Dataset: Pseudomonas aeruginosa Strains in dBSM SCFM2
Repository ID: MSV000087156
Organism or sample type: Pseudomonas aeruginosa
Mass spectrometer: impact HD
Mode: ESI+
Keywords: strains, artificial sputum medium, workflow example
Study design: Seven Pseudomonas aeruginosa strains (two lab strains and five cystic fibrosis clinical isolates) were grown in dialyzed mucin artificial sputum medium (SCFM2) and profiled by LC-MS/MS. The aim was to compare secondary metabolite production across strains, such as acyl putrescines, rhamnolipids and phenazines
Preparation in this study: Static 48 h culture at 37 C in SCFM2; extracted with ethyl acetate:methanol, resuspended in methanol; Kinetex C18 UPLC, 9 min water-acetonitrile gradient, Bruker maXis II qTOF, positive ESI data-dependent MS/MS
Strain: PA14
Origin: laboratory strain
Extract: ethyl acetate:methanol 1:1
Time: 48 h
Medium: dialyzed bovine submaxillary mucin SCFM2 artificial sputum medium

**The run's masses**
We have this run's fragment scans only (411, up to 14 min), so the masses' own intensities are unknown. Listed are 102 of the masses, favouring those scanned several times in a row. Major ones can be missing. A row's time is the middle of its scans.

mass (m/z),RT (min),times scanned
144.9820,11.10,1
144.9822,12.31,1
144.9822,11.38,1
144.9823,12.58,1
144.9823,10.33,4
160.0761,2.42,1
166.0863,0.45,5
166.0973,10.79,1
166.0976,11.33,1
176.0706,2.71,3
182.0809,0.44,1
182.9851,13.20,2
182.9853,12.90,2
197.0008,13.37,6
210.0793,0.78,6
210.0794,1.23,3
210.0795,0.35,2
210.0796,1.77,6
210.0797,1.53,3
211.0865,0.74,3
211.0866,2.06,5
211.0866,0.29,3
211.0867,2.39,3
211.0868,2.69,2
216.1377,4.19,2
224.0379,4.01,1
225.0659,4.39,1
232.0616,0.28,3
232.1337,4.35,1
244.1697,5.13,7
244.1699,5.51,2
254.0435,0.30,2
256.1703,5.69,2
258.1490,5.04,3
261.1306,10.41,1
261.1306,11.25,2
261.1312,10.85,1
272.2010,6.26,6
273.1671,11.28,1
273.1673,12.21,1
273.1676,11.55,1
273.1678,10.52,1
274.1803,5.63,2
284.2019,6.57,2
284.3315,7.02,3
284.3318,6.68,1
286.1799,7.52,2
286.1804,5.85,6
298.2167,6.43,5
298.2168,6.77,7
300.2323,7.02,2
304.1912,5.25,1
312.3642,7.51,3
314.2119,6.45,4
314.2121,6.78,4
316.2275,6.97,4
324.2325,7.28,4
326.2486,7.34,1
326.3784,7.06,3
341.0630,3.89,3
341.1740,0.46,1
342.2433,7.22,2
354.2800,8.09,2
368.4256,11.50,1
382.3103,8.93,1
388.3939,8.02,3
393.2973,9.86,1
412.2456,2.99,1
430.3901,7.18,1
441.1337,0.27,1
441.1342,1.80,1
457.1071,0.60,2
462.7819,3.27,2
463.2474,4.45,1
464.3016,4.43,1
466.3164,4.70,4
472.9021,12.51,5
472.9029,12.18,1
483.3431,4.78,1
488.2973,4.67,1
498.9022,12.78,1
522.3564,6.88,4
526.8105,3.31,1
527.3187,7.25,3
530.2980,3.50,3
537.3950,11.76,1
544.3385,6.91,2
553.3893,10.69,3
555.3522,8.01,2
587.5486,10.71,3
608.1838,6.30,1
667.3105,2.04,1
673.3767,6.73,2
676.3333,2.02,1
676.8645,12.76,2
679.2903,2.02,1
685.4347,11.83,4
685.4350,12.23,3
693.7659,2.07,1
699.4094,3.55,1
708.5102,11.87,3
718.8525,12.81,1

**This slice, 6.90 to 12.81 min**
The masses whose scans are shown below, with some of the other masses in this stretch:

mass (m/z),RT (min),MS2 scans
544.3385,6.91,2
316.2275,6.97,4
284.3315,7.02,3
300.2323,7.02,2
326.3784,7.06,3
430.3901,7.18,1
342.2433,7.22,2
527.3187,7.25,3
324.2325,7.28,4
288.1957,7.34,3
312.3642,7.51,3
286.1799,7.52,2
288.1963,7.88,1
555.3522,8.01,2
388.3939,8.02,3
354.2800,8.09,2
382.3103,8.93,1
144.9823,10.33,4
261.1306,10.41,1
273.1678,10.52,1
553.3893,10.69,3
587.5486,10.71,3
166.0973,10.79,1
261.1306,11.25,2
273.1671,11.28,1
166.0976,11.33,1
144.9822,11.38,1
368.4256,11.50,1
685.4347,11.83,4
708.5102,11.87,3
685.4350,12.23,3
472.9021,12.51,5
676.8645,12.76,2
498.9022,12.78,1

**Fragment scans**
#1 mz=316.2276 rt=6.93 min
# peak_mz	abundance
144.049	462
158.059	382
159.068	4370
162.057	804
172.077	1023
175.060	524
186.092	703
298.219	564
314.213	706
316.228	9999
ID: Tentative composition C20H30NO2+. Another ion of the same compound would help confirm this. (p = 0.81).
Peak assignments:
- 316.228 C20H30NO2+ precursor
- 186.092 C12H12NO+
- 159.068 C10H9NO+•
- 158.059 C10H8NO+

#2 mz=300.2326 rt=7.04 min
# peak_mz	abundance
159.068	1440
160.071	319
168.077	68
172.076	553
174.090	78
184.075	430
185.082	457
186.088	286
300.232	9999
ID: [M+H]+ of C20H29NO; a weak lead is 2-Undecyl-4(1H)-quinolinone, CCCCCCCCCCCc1cc(=O)c2ccccc2[nH]1 or something close to it. (p = 0.67). Class: Quinolines and derivatives.
Peak assignments:
- 300.232 C20H30NO+ precursor
- 172.076 C11H10NO+
- 159.068 C10H9NO+•

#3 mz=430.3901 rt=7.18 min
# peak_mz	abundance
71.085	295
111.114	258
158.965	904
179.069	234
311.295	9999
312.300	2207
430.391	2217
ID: The ion is C25H52NO4+.

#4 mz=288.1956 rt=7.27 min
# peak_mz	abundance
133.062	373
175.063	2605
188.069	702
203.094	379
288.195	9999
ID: The ion is C18H26NO2+. (p = 0.96). Class: Quinolines and derivatives.
Peak assignments:
- 288.195 C18H26NO2+ precursor
- 203.094 C12H13NO2+•
- 175.063 C10H9NO2+•

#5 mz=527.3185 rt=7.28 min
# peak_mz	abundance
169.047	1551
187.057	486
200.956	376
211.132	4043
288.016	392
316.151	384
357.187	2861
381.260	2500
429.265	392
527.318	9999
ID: [M+Na]+ of C26H48O9; probably Rha-C10-C10, CCCCCCCC(CC(=O)O)OC(=O)CC(CCCCCCC)OC1OC(C)C(O)C(O)C1O or a near isomer. (p = 0.78). Class: Fatty Acyls.
Peak assignments:
- 527.318 C26H48NaO9+ precursor
- 381.260 C20H38NaO5+
- 357.187 C16H30NaO7+
- 211.132 C12H19O3+
- 187.057 C6H12NaO5+
- 169.047 C6H10NaO4+

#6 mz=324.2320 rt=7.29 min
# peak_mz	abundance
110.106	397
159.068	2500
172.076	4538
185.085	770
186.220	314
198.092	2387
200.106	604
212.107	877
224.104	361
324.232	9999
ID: The ion is C22H30NO+. (p = 1.00). Class: Quinolines and derivatives.
Peak assignments:
- 324.232 C22H30NO+ precursor
- 212.107 C14H14NO+
- 200.106 C13H14NO+
- 172.076 C11H10NO+
- 159.068 C10H9NO+•

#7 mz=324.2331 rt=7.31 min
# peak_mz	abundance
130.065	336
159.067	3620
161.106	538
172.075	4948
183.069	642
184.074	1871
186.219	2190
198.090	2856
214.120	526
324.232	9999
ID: Low-mass fragments fit 130.065 C9H8N+.

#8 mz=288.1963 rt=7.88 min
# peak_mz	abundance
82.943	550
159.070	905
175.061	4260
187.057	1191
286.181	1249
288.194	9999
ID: Tentative composition C18H26NO2+.

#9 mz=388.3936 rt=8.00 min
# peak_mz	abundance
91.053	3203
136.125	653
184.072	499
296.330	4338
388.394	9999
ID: [M]+ of C27H50N: N-Benzyldimethylstearyl ammonium, CCCCCCCCCCCCCCCCCC[N+](C)(C)Cc1ccccc1, or an isomer much like it. (p = 0.91). Class: Benzene and substituted derivatives.
Peak assignments:
- 388.394 C27H50N+ precursor
- 296.330 C20H42N+ (C7H8 lost)
Structure candidates for C27H50N [M]+, most likely first:
- 0.44 N-Benzyldimethylstearyl ammonium, CCCCCCCCCCCCCCCCCC[N+](C)(C)Cc1ccccc1
- 0.05 benzyl-methyl-octyl-undecylazanium, CCCCCCCCCCC[N+](C)(CCCCCCCC)Cc1ccccc1
- 0.04 benzyl-dimethyl-octadecan-3-ylazanium, CCCCCCCCCCCCCCCC(CC)[N+](C)(C)Cc1ccccc1
- 0.03 benzyl-dimethyl-(16-methylheptadecyl)azanium, CC(C)CCCCCCCCCCCCCCC[N+](C)(C)Cc1ccccc1
- 0.44 none of these

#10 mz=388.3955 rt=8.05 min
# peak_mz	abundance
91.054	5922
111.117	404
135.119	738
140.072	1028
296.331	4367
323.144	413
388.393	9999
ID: [M]+ of C27H50N: N-Benzyldimethylstearyl ammonium, CCCCCCCCCCCCCCCCCC[N+](C)(C)Cc1ccccc1, or an isomer much like it. (p = 0.95). Class: Benzene and substituted derivatives.
Peak assignments:
- 388.393 C27H50N+ precursor
- 296.331 C20H42N+ (C7H8 lost)
- 111.117 C8H15+
- 91.054 C7H7+

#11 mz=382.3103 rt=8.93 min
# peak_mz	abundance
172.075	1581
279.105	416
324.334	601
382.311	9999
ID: Tentative composition C26H40NO+. (p = 0.83).
Peak assignments:
- 382.311 C26H40NO+ precursor
- 172.075 C11H10NO+
Structure candidates for C26H39NO [M+H]+, most likely first:
- 0.33 N-pentadecylnaphthalene-2-carboxamide, CCCCCCCCCCCCCCCNC(=O)c1ccc2ccccc2c1
- 0.10 2-[(E)-dodec-1-enyl]-1-pentylquinolin-4-one, CCCCCCCCCCC=Cc1cc(=O)c2ccccc2n1CCCCC
- 0.04 1-propyl-2-[(E)-tetradec-1-enyl]quinolin-4-one, CCCCCCCCCCCCC=Cc1cc(=O)c2ccccc2n1CCC
- 0.53 none of these

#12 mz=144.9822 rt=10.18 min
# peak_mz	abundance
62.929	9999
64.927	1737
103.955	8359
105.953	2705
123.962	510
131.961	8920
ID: Reads as inorganic or metal-containing ion. (p = 0.80)

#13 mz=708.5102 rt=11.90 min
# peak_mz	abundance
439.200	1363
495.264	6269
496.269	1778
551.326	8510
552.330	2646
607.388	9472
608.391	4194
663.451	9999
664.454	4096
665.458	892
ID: Precursor loses C2H7N to 663.451. Ranked ion formulas (unconfirmed): C46H66N3O3+ 0.15.

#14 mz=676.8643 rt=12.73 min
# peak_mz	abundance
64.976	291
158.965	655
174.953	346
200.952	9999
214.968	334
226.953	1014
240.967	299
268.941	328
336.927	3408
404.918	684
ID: Reads as inorganic or metal-containing ion. (p = 0.80)

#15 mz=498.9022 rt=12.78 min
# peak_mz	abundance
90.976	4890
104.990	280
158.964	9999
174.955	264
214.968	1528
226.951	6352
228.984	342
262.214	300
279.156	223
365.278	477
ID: Reads as salt cluster ion. (p = 0.96)

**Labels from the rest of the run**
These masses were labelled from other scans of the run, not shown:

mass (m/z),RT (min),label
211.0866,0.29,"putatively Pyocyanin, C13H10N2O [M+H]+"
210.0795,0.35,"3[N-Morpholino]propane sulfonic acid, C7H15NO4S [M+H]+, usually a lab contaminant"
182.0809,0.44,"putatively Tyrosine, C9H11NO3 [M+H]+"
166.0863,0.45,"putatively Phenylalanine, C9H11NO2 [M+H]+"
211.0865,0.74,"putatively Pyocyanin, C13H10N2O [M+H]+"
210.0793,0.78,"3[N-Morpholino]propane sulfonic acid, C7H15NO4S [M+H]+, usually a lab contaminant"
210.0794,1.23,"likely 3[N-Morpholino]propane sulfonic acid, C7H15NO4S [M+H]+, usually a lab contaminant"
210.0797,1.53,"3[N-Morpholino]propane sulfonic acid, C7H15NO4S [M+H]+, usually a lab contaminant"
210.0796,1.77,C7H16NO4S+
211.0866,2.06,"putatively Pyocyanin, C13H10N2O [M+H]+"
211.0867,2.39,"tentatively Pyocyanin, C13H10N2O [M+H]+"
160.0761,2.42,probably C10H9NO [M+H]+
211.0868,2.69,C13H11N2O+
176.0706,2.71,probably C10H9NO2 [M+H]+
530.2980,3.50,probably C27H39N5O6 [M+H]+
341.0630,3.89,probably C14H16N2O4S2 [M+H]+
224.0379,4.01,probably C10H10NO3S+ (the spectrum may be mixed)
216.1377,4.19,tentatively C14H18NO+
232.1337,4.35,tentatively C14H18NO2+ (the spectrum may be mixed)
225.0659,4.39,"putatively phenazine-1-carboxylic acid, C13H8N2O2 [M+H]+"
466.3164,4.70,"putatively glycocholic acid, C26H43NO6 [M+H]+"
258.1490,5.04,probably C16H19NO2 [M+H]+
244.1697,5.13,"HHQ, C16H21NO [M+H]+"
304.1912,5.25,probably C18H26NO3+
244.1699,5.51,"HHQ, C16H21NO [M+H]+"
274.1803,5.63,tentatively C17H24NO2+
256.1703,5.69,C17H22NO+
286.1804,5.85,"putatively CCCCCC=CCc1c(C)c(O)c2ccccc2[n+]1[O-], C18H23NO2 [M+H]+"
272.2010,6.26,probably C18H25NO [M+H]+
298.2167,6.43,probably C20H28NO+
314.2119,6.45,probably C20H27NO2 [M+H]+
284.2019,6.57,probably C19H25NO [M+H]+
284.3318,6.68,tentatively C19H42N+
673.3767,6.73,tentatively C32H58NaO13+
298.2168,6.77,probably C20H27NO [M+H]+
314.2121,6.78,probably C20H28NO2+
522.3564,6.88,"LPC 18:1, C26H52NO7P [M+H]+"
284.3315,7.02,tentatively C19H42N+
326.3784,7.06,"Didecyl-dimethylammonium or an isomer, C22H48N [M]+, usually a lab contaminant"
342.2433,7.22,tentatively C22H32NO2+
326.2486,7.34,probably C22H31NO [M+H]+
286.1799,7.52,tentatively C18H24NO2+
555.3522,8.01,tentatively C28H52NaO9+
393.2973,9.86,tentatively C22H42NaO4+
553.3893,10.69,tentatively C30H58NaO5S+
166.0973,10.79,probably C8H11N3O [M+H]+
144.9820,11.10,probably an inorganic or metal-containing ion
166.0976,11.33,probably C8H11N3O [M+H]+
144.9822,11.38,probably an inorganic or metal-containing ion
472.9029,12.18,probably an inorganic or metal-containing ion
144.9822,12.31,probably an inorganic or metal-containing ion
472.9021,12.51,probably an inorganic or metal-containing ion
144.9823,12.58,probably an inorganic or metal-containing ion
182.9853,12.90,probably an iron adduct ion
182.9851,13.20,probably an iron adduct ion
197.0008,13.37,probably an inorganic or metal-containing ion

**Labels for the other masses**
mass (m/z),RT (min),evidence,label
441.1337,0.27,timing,"probably [2M+Na]+ of the molecule that gives 210.0795 (3[N-Morpholino]propane sulfonic acid), usually a lab contaminant"
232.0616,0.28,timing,"probably [M+Na]+ of the molecule that gives 210.0795 (3[N-Morpholino]propane sulfonic acid), usually a lab contaminant"
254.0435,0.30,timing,"probably [M+2Na-H]+ of the molecule that gives 210.0795 (3[N-Morpholino]propane sulfonic acid), usually a lab contaminant"
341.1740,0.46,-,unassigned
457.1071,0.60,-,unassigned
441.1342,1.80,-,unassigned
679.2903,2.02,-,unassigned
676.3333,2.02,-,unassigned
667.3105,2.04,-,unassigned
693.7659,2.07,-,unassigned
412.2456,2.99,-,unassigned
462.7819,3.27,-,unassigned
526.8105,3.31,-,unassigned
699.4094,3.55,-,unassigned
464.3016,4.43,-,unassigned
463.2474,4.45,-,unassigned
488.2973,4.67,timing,probably [M+Na]+ of the molecule that gives 466.3164 (putatively glycocholic acid)
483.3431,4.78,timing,probably [M+NH4]+ of the molecule that gives 466.3164 (putatively glycocholic acid)
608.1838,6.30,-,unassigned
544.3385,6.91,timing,probably [M+Na]+ of the molecule that gives 522.3564 (LPC 18:1)
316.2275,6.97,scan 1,tentatively C20H30NO2+
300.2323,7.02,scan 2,"tentatively 2-Undecyl-4(1H)-quinolinone or an isomer, C20H29NO [M+H]+"
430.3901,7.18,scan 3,probably C25H52NO4+
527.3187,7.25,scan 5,"likely Rha-C10-C10 or an isomer, C26H48O9 [M+Na]+"
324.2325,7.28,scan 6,C22H30NO+
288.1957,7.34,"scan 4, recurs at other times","C18H26NO2+ (perhaps background, or a peak's tail)"
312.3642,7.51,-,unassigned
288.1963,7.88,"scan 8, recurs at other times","tentatively C18H26NO2+ (perhaps background, or a peak's tail)"
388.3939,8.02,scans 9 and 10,"N-Benzyldimethylstearyl ammonium or an isomer, C27H50N [M]+, usually a lab contaminant"
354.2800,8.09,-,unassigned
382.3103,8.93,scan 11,tentatively C26H40NO+
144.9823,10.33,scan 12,probably an inorganic or metal-containing ion
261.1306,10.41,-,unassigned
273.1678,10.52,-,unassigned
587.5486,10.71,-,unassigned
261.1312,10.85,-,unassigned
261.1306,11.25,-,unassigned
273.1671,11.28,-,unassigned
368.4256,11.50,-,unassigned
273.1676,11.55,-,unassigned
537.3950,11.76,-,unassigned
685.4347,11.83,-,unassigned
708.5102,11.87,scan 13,unassigned
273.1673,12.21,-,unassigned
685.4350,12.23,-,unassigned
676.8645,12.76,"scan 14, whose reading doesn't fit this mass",unassigned
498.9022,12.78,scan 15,probably a salt cluster ion
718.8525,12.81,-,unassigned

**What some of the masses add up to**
- At 0.35 min, 4 masses probably come from one molecule, 3[N-Morpholino]propane sulfonic acid (C7H15NO4S), usually a lab contaminant: 210.0795 [M+H]+, 232.0616 [M+Na]+, 254.0435 [M+2Na-H]+ and 441.1337 [2M+Na]+.
- At 4.70 min, 3 masses probably come from one molecule, putatively glycocholic acid (C26H43NO6): 466.3164 [M+H]+, 488.2973 [M+Na]+ and 483.3431 [M+NH4]+.
- At 6.88 min, 2 masses probably come from one molecule, LPC 18:1 (C26H52NO7P): 522.3564 [M+H]+ and 544.3385 [M+Na]+.